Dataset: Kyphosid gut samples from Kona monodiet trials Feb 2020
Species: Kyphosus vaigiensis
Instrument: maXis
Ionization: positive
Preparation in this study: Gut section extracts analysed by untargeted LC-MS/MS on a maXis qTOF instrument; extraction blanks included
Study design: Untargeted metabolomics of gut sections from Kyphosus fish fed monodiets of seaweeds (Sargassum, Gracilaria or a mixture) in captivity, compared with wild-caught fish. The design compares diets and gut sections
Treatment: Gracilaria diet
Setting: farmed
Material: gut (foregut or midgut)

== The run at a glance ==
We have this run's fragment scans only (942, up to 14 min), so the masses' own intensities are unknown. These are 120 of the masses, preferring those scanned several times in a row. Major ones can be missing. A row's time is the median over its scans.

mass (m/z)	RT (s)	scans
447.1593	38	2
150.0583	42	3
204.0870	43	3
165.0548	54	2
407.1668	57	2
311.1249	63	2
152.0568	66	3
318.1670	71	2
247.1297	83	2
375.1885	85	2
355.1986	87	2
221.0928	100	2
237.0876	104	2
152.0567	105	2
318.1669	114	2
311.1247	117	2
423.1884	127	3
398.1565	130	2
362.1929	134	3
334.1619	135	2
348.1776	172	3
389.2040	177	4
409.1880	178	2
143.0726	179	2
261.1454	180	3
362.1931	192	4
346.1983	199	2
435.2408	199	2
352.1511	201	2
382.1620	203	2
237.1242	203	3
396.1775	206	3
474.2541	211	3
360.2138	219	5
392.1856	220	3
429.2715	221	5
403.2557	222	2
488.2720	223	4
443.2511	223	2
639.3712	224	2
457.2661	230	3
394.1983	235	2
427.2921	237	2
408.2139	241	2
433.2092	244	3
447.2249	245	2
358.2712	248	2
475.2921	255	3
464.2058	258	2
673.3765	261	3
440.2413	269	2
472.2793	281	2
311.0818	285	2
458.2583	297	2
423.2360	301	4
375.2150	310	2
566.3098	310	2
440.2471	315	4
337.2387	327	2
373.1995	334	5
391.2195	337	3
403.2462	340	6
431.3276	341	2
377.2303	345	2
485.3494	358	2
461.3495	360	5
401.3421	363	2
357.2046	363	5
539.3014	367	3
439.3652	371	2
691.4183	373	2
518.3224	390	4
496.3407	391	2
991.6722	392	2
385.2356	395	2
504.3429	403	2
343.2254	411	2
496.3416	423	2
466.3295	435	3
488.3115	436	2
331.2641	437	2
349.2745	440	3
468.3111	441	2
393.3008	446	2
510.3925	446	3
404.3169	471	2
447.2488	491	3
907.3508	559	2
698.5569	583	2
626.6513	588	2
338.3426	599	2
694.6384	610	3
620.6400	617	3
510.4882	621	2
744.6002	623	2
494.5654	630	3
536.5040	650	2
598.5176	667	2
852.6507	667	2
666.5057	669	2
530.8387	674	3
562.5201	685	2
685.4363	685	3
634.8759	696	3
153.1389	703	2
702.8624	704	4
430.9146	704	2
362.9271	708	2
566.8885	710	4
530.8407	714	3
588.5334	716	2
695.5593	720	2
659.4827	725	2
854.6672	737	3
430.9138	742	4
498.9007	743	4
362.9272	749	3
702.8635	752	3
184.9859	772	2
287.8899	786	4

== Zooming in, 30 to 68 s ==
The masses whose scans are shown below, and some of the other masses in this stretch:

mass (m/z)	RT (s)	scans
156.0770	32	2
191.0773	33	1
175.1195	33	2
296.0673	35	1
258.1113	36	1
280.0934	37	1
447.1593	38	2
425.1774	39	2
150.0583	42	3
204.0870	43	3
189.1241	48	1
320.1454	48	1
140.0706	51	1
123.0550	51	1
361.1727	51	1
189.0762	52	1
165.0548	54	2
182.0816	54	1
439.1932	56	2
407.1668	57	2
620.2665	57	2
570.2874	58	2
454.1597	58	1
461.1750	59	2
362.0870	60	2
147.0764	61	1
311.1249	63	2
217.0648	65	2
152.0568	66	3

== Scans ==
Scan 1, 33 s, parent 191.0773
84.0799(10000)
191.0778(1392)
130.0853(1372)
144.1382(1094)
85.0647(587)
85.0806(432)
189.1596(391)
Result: Low-mass fragments fit 85.0647 C5H9O+, 84.0799 C5H10N+. Often a marker: 84.0799 (lysine or pipecolate immonium); isomers are possible. Formula candidates: C5H11N4O4+, score 0.11.

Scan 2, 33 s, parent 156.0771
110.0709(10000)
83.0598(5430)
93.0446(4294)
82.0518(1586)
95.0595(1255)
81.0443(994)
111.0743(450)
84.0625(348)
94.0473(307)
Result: histidine, C6H9N3O2, [M+H]+, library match (level 2). SMILES NC(Cc1cnc[nH]1)C(=O)O A positional isomer or stereoisomer could give the same spectrum.
Annotated peaks: 110.0709 C5H8N3+ histidine immonium; 95.0595 C5H7N2+; 93.0446 C5H5N2+; 83.0598 C4H7N2+ (*Cc1cnc[nH]1); 81.0443 C4H5N2+ (*Cc1cnc[nH]1)

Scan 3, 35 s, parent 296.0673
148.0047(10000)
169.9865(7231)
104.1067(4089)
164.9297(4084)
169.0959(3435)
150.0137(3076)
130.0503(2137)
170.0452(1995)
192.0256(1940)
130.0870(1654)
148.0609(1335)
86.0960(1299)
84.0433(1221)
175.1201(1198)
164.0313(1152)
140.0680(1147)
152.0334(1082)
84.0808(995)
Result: Best ion formula, uncertain: C8H20KNO6P+. This scan alone may not settle the call.

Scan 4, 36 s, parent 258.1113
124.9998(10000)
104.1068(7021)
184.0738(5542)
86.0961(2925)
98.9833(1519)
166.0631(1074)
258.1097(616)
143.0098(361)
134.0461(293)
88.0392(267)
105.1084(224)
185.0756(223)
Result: [M+H]+, C8H20NO6P, C[N+](C)(C)CCOP(=O)([O-])OCC(O)CO, Glycero-3-phosphocholine [level 2] Regioisomers cannot be ruled out by MS2.
Annotated peaks: 258.1097 C8H21NO6P+ (precursor); 184.0738 C5H15NO4P+ phosphocholine head group; 166.0631 C5H13NO3P+ (*P(=O)([O-])OCC[N+](C)(C)C); 124.9998 C2H6O4P+; 104.1068 C5H14NO+ choline; 98.9833 H4O4P+; 86.0961 C5H12N+

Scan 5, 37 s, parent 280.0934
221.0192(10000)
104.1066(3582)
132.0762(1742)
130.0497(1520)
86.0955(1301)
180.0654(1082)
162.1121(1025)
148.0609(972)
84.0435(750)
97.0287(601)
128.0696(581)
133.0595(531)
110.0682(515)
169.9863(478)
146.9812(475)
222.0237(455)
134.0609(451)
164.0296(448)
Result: Comes out with scan 4, and together they fit one molecule, C8H20NO6P, as [M+H]+ there and [M+Na]+ here. Likely Glycero-3-phosphocholine, C[N+](C)(C)CCOP(=O)([O-])OCC(O)CO (C8H20NO6P, [M+Na]+).

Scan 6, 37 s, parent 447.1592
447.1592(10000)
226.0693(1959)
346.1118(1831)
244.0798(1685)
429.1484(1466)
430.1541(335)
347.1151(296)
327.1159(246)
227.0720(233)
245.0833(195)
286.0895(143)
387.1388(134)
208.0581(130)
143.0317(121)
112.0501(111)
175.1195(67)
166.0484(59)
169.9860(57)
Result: Composition C16H28N2NaO11+; not identified further. Class: Organooxygen compounds.
Annotated peaks: 447.1592 C16H28N2NaO11+ (precursor); 429.1484 C16H26N2NaO10+; 387.1388 C16H23N2O9+; 346.1118 C14H20NO9+; 327.1159 C12H20N2NaO7+; 286.0895 C10H17NNaO7+; 244.0798 C10H14NO6+; 208.0581 C8H11NNaO4+; 143.0317 C4H8NaO4+

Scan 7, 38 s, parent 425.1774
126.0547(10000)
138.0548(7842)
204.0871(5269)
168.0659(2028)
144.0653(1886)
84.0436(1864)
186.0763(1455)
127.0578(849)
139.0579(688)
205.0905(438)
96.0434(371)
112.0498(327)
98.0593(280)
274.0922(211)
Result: Tentatively NAGOS-2, CC(=O)NC1C(O)OC(CO)C(OC2OC(CO)C(O)C(O)C2NC(C)=O)C1O or a related isomer (C16H28N2O11, [M+H]+). Class: Organooxygen compounds.
Annotated peaks: 204.0871 C8H14NO5+; 186.0763 C8H12NO4+; 168.0659 C8H10NO3+; 144.0653 C6H10NO3+; 138.0548 C7H8NO2+; 126.0547 C6H8NO2+; 84.0436 C4H6NO+
Candidates for C16H28N2O11 [M+H]+, with the chance of each: NAGOS-2, CC(=O)NC1C(O)OC(CO)C(OC2OC(CO)C(O)C(O)C2NC(C)=O)C1O 0.35; GlcpNAc-(1->3)-GalpNAc, CC(=O)NC1C(OC2C(O)C(CO)OC(O)C2NC(C)=O)OC(CO)C(O)C1O 0.20; CC(=O)NC1C(O)OC(COC2OC(CO)C(O)C(O)C2NC(C)=O)C(O)C1O 0.05; alpha-GalpNAc-(1->3)-GalfNAc, CC(=O)NC1C(OC2C(NC(C)=O)C(O)OC2C(O)CO)OC(CO)C(O)C1O 0.04; none of these 0.36

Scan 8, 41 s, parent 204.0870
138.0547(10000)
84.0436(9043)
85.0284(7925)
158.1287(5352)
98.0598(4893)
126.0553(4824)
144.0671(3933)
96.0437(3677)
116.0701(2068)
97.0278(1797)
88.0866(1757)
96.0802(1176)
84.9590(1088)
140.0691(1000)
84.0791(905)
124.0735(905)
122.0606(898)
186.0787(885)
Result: Composition C8H14NO5+; not identified further.
Annotated peaks: 138.0547 C7H8NO2+; 126.0553 C6H8NO2+; 122.0606 C7H8NO+; 116.0701 C5H10NO2+; 98.0598 C5H8NO+; 97.0278 C5H5O2+; 96.0802 C6H10N+; 96.0437 C5H6NO+; 85.0284 C4H5O2+; 84.0436 C4H6NO+

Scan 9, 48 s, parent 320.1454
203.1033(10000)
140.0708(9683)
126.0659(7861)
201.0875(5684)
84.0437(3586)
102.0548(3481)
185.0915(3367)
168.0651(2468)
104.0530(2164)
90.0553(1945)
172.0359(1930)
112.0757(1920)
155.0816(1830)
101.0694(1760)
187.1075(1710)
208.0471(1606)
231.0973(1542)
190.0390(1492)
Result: Best ion formula, uncertain: C12H22N3O7+.
Annotated peaks: 231.0973 C9H15N2O5+; 208.0471 C9H8N2O4+•; 187.1075 C8H15N2O3+; 185.0915 C8H13N2O3+; 172.0359 C7H8O5+•; 168.0651 C8H10NO3+; 155.0816 C7H11N2O2+; 140.0708 C7H10NO2+; 126.0659 C5H8N3O+; 112.0757 C6H10NO+; 102.0548 C4H8NO2+; 90.0553 C3H8NO2+; 84.0437 C4H6NO+
Candidates for C12H21N3O7 [M+H]+, with the chance of each: Thr-Glu-Ala, CC(NC(=O)C(CCC(=O)O)NC(=O)C(N)C(C)O)C(=O)O 0.34; none of these 0.66

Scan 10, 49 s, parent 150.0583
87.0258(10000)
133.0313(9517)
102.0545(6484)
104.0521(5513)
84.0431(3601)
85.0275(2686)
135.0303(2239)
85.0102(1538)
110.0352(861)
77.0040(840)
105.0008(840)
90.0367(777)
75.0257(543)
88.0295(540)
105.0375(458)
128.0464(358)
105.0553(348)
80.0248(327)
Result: [M+H]+ of C5H11NO2S; best candidate, uncertain: Methionine, CSCCC(N)C(=O)O.
Annotated peaks: 133.0313 C5H9O2S+; 105.0375 C4H9OS+; 105.0008 C3H5O2S+; 104.0521 C4H10NS+; 102.0545 C4H8NO2+; 90.0367 C3H8NS+; 87.0258 C4H7S+; 85.0275 C4H5O2+; 85.0102 C4H5S+; 75.0257 C3H7S+
Candidates for C5H11NO2S [M+H]+, with the chance of each: Methionine, CSCCC(N)C(=O)O 0.62; none of these 0.38

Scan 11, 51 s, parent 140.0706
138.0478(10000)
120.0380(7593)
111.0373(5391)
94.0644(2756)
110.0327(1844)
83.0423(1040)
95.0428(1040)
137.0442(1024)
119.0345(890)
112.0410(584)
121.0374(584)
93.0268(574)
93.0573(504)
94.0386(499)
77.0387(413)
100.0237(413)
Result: Likely formula C7H9NO2 ([M+H]+, ion C7H10NO2+). Much of the strong signal is not assigned to this ion.

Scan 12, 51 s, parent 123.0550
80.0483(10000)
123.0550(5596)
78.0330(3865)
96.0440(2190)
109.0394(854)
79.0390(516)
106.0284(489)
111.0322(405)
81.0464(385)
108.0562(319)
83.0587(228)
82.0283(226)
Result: Mass differences fit HCN to 96.0440, HNCO to 80.0483, CH3NO to 78.0330. Low-mass fragments fit 109.0394 C5H5N2O+, 78.0330 C5H4N+.

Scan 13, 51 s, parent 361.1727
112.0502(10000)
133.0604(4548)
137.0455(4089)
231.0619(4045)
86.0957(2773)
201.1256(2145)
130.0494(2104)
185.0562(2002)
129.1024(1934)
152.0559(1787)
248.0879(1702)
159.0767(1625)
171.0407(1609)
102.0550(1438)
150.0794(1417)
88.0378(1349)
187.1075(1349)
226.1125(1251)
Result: Low-mass fragments fit 137.0455 C5H5N4O+, 130.0494 C5H8NO3+, 129.1024 C6H13N2O+, 112.0502 C4H6N3O+, 102.0550 C4H8NO2+, 86.0957 C5H12N+. Often a marker: 86.0957 (leucine or isoleucine immonium); isomers are possible.

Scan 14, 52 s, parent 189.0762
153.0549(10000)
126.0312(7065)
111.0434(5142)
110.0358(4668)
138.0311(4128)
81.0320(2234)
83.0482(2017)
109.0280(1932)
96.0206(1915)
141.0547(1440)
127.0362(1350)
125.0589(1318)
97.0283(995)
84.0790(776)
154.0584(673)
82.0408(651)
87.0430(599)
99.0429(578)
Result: Likely formula C8H12O5 ([M+H]+, ion C8H13O5+).
Annotated peaks: 153.0549 C8H9O3+; 141.0547 C7H9O3+; 138.0311 C7H6O3+•; 126.0312 C6H6O3+•; 125.0589 C7H9O2+; 111.0434 C6H7O2+; 110.0358 C6H6O2+•; 109.0280 C6H5O2+; 99.0429 C5H7O2+; 97.0283 C5H5O2+; 96.0206 C5H4O2+•; 87.0430 C4H7O2+; 83.0482 C5H7O+
Candidates for C8H12O5 [M+H]+, with the chance of each: COC1=C(OC)C(O)(CO)CC1=O (in silico) 0.12; 4-deoxygadusol, COC1=C(O)CC(O)(CO)CC1=O 0.06; COC1=C(O)C(=O)CC1C(O)CO 0.04; none of these 0.78

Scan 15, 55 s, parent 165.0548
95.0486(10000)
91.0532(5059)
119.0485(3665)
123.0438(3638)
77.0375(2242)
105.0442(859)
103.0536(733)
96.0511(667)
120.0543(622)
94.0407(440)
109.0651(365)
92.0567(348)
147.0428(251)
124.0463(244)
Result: Composition C9H9O3+; not identified further.
Annotated peaks: 123.0438 C7H7O2+; 119.0485 C8H7O+; 103.0536 C8H7+; 95.0486 C6H7O+; 91.0532 C7H7+; 77.0375 C6H5+

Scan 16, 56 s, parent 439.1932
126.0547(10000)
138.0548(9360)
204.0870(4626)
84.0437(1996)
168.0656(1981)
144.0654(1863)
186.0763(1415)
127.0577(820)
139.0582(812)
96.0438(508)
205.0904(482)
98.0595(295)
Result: Tentatively alpha-GalNpAc-(1->3)-GalpNAc-OMe, COC1OC(CO)C(O)C(OC2OC(CO)C(O)C(O)C2NC(C)=O)C1NC(C)=O or a related isomer (C17H30N2O11, [M+H]+).
Annotated peaks: 204.0870 C8H14NO5+; 186.0763 C8H12NO4+; 168.0656 C8H10NO3+; 144.0654 C6H10NO3+; 138.0548 C7H8NO2+; 126.0547 C6H8NO2+; 96.0438 C5H6NO+; 84.0437 C4H6NO+
Candidates for C17H30N2O11 [M+H]+, with the chance of each: alpha-GalNpAc-(1->3)-GalpNAc-OMe, COC1OC(CO)C(O)C(OC2OC(CO)C(O)C(O)C2NC(C)=O)C1NC(C)=O 0.06; COC1OC(CO)C(OC2OC(CO)C(O)C(O)C2NC(C)=O)C(O)C1NC(C)=O 0.06; none of these 0.88

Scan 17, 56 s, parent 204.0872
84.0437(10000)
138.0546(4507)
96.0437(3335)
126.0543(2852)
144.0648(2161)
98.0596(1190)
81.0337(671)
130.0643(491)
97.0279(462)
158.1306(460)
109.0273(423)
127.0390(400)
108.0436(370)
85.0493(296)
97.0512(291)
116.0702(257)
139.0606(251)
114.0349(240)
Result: Composition C8H14NO5+; not identified further.
Annotated peaks: 144.0648 C6H10NO3+; 138.0546 C7H8NO2+; 127.0390 C6H7O3+; 126.0543 C6H8NO2+; 109.0273 C6H5O2+; 98.0596 C5H8NO+; 97.0279 C5H5O2+; 96.0437 C5H6NO+; 84.0437 C4H6NO+; 81.0337 C5H5O+

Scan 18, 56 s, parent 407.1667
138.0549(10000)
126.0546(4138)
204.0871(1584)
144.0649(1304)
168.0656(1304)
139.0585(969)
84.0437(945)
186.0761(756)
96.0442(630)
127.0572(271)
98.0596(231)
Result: [M+H-H2O]+ of C16H28N2O11; best candidate, uncertain: NAGOS-2, CC(=O)NC1C(O)OC(CO)C(OC2OC(CO)C(O)C(O)C2NC(C)=O)C1O. Class: Organooxygen compounds.
Annotated peaks: 204.0871 C8H14NO5+; 186.0761 C8H12NO4+; 168.0656 C8H10NO3+; 144.0649 C6H10NO3+; 138.0549 C7H8NO2+; 126.0546 C6H8NO2+; 96.0442 C5H6NO+; 84.0437 C4H6NO+
Candidates for C16H28N2O11 [M+H-H2O]+, with the chance of each: NAGOS-2, CC(=O)NC1C(O)OC(CO)C(OC2OC(CO)C(O)C(O)C2NC(C)=O)C1O 0.68; GlcpNAc-(1->3)-GalpNAc, CC(=O)NC1C(OC2C(O)C(CO)OC(O)C2NC(C)=O)OC(CO)C(O)C1O 0.07; CC(=O)NC1C(O)OC(COC2OC(CO)C(O)C(O)C2NC(C)=O)C(O)C1O 0.03; none of these 0.22

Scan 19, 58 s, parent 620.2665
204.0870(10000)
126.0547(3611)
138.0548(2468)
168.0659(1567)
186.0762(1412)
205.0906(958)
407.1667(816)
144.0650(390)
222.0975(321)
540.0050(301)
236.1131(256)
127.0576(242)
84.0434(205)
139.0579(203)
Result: Low-mass fragments fit 168.0659 C8H10NO3+, 138.0548 C7H8NO2+, 126.0547 C6H8NO2+.

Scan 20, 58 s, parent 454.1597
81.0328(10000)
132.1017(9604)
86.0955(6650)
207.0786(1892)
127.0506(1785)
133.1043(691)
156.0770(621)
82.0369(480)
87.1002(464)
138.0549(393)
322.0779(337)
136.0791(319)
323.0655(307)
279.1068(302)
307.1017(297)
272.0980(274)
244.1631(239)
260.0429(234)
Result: Low-mass fragments fit 132.1017 C6H14NO2+, 86.0955 C5H12N+. Often a marker: 86.0955 (leucine or isoleucine immonium); isomers are possible. Formula candidates: C21H25N3NaO7+, score 0.11.

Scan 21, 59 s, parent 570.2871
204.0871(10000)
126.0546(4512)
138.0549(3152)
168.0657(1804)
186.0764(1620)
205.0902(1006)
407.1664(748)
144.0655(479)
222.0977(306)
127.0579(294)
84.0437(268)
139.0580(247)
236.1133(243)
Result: Low-mass fragments fit 168.0657 C8H10NO3+, 138.0549 C7H8NO2+, 126.0546 C6H8NO2+.

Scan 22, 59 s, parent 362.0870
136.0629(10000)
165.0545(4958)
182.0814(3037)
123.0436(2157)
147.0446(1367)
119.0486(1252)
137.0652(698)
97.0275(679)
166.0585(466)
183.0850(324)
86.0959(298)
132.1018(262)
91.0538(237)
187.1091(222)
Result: Likely formula C11H16N5O7P ([M+H]+, ion C11H17N5O7P+).
Annotated peaks: 182.0814 C9H12NO3+; 97.0275 C5H5O2+
Candidates for C11H16N5O7P [M+H]+, with the chance of each: COP(=O)(O)OCC1OC(n2cnc3c(N)ncnc32)C(O)C1O 0.29; 2'-O-methyladenosine 5'-monophosphate, COC1C(O)C(COP(=O)(O)O)OC1n1cnc2c(N)ncnc21 0.08; none of these 0.63

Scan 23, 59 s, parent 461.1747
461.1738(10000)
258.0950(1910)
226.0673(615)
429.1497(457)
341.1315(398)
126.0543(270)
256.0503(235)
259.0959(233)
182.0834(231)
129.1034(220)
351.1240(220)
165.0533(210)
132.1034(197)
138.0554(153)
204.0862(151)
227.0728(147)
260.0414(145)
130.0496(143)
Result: Elutes with scan 16, and the two masses fit one molecule, C17H30N2O11, as [M+H]+ there and [M+Na]+ here. Going by this scan only: Tentatively COC1OC(CO)C(OC2OC(CO)C(O)C(O)C2NC(C)=O)C(O)C1NC(C)=O or a related isomer (C17H30N2O11, [M+Na]+). Class: Organooxygen compounds.
Annotated peaks: 461.1738 C17H30N2NaO11+ (precursor); 351.1240 C12H24NaO10+; 341.1315 C13H22N2NaO7+; 258.0950 C9H17NNaO6+; 226.0673 C8H13NNaO5+; 204.0862 C8H14NO5+; 182.0834 C12H10N2+•; 165.0533 C9H9O3+; 138.0554 C7H8NO2+; 130.0496 C5H8NO3+; 126.0543 C6H8NO2+
Candidates for C17H30N2O11 [M+Na]+, with the chance of each: COC1OC(CO)C(OC2OC(CO)C(O)C(O)C2NC(C)=O)C(O)C1NC(C)=O 0.16; COC1OC(COC2OC(CO)C(O)C(O)C2NC(C)=O)C(O)C(O)C1NC(C)=O 0.11; COC1C(CO)OC(OC2C(CO)OC(O)C(NC(C)=O)C2O)C(NC(C)=O)C1O 0.08; none of these 0.65

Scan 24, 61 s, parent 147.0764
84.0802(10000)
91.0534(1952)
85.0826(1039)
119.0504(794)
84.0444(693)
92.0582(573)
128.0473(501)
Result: Composition C5H11N2O3+; not identified further.

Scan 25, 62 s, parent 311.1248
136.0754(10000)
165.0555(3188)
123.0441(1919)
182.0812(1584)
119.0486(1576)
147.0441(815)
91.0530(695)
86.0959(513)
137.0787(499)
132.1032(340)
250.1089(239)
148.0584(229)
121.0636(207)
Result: [M+H]+ of C14H18N2O6; probably tyrosylglutamic acid, NC(Cc1ccc(O)cc1)C(=O)NC(CCC(=O)O)C(=O)O or a near isomer.
Annotated peaks: 182.0812 C9H12NO3+; 147.0441 C9H7O2+; 136.0754 C8H10NO+; 123.0441 C7H7O2+; 119.0486 C8H7O+; 91.0530 C7H7+; 86.0959 C5H12N+

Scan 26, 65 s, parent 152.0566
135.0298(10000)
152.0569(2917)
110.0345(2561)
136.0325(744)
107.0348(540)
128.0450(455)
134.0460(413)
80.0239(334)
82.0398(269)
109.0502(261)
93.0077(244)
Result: Neutral formula C5H5N5O ([M+H]+); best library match guanine, SMILES Nc1nc(=O)c2[nH]cnc2[nH]1. Could also be Isoguanine (Nc1nc(=O)[nH]c2nc[nH]c12).
Annotated peaks: 152.0569 C5H6N5O+ (precursor); 135.0298 C5H3N4O+; 134.0460 C5H4N5+; 110.0345 C4H4N3O+; 109.0502 C4H5N4+

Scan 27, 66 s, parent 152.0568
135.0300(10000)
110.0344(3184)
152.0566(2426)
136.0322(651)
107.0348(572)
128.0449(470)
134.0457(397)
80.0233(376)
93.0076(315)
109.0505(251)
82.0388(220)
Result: [M+H]+ of guanine (C5H5N5O); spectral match. Nc1nc(=O)c2[nH]cnc2[nH]1 Ambiguous: Isoguanine (Nc1nc(=O)[nH]c2nc[nH]c12) fits too.
Annotated peaks: 152.0566 C5H6N5O+ (precursor); 135.0300 C5H3N4O+; 134.0457 C5H4N5+; 110.0344 C4H4N3O+; 109.0505 C4H5N4+

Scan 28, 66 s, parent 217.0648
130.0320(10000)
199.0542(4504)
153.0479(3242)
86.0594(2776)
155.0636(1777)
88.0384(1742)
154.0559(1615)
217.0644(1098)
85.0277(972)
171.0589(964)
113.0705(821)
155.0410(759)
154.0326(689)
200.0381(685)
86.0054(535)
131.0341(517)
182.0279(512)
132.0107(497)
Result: Composition C8H13N2O3S+; not identified further. Class: Carboxylic acids and derivatives.
Annotated peaks: 217.0644 C8H13N2O3S+ (precursor); 200.0381 C8H10NO3S+; 171.0589 C7H11N2OS+; 155.0636 C7H11N2S+; 154.0559 C7H10N2S+•; 154.0326 C7H8NOS+; 153.0479 C7H9N2S+; 132.0107 C4H6NO2S+; 130.0320 C5H8NOS+; 113.0705 C5H9N2O+; 88.0384 C3H6NO2+; 86.0594 C4H8NO+; 86.0054 C3H4NS+; 85.0277 C4H5O2+

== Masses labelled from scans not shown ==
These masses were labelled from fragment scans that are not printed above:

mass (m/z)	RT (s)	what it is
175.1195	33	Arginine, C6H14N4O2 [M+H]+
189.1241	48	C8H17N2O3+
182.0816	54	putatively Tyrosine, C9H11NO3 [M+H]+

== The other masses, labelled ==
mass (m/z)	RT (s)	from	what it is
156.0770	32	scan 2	putatively histidine, C6H9N3O2 [M+H]+
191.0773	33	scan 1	unassigned
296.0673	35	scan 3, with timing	probably [M+K]+ of the molecule that gives 258.1113 (putatively Glycero-3-phosphocholine)
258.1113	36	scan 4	putatively Glycero-3-phosphocholine, C8H20NO6P [M+H]+
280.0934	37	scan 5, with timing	probably [M+Na]+ of the molecule that gives 258.1113 (putatively Glycero-3-phosphocholine)
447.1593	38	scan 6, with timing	probably [M+Na]+ of the molecule that gives 425.1774 (tentatively NAGOS-2 or an isomer)
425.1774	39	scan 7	tentatively NAGOS-2 or an isomer, C16H28N2O11 [M+H]+
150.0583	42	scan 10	tentatively Methionine, C5H11NO2S [M+H]+
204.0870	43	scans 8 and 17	C8H14NO5+
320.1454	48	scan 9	tentatively C12H22N3O7+
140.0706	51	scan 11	probably C7H9NO2 [M+H]+ (the spectrum may be mixed)
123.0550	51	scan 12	unassigned
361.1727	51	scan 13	unassigned
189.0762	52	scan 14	probably C8H12O5 [M+H]+
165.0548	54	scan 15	C9H9O3+
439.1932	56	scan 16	tentatively alpha-GalNpAc-(1->3)-GalpNAc-OMe or an isomer, C17H30N2O11 [M+H]+
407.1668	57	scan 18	tentatively NAGOS-2, C16H28N2O11 [M+H-H2O]+
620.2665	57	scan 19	unassigned
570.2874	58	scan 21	unassigned
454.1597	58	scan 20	unassigned
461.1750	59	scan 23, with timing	tentatively COC1OC(CO)C(OC2OC(CO)C(O)C(O)C2NC(C)=O)C(O)C1NC(C)=O or an isomer, C17H30N2O11 [M+Na]+, though it may just be [M+Na]+ of the molecule that gives 439.1932 (tentatively alpha-GalNpAc-(1->3)-GalpNAc-OMe or an isomer)
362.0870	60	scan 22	probably C11H16N5O7P [M+H]+
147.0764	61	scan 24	probably C5H11N2O3+
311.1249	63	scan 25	likely tyrosylglutamic acid or an isomer, C14H18N2O6 [M+H]+
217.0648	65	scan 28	C8H13N2O3S+
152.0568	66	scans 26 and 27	putatively guanine or an isomer, C5H5N5O [M+H]+

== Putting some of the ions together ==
- At 36 s, 3 masses probably come from one molecule, putatively Glycero-3-phosphocholine (C8H20NO6P): 258.1113 [M+H]+, 280.0934 [M+Na]+ and 296.0673 [M+K]+.
- At 39 s, 2 masses probably come from one molecule, tentatively NAGOS-2 or an isomer (C16H28N2O11): 425.1774 [M+H]+ and 447.1593 [M+Na]+.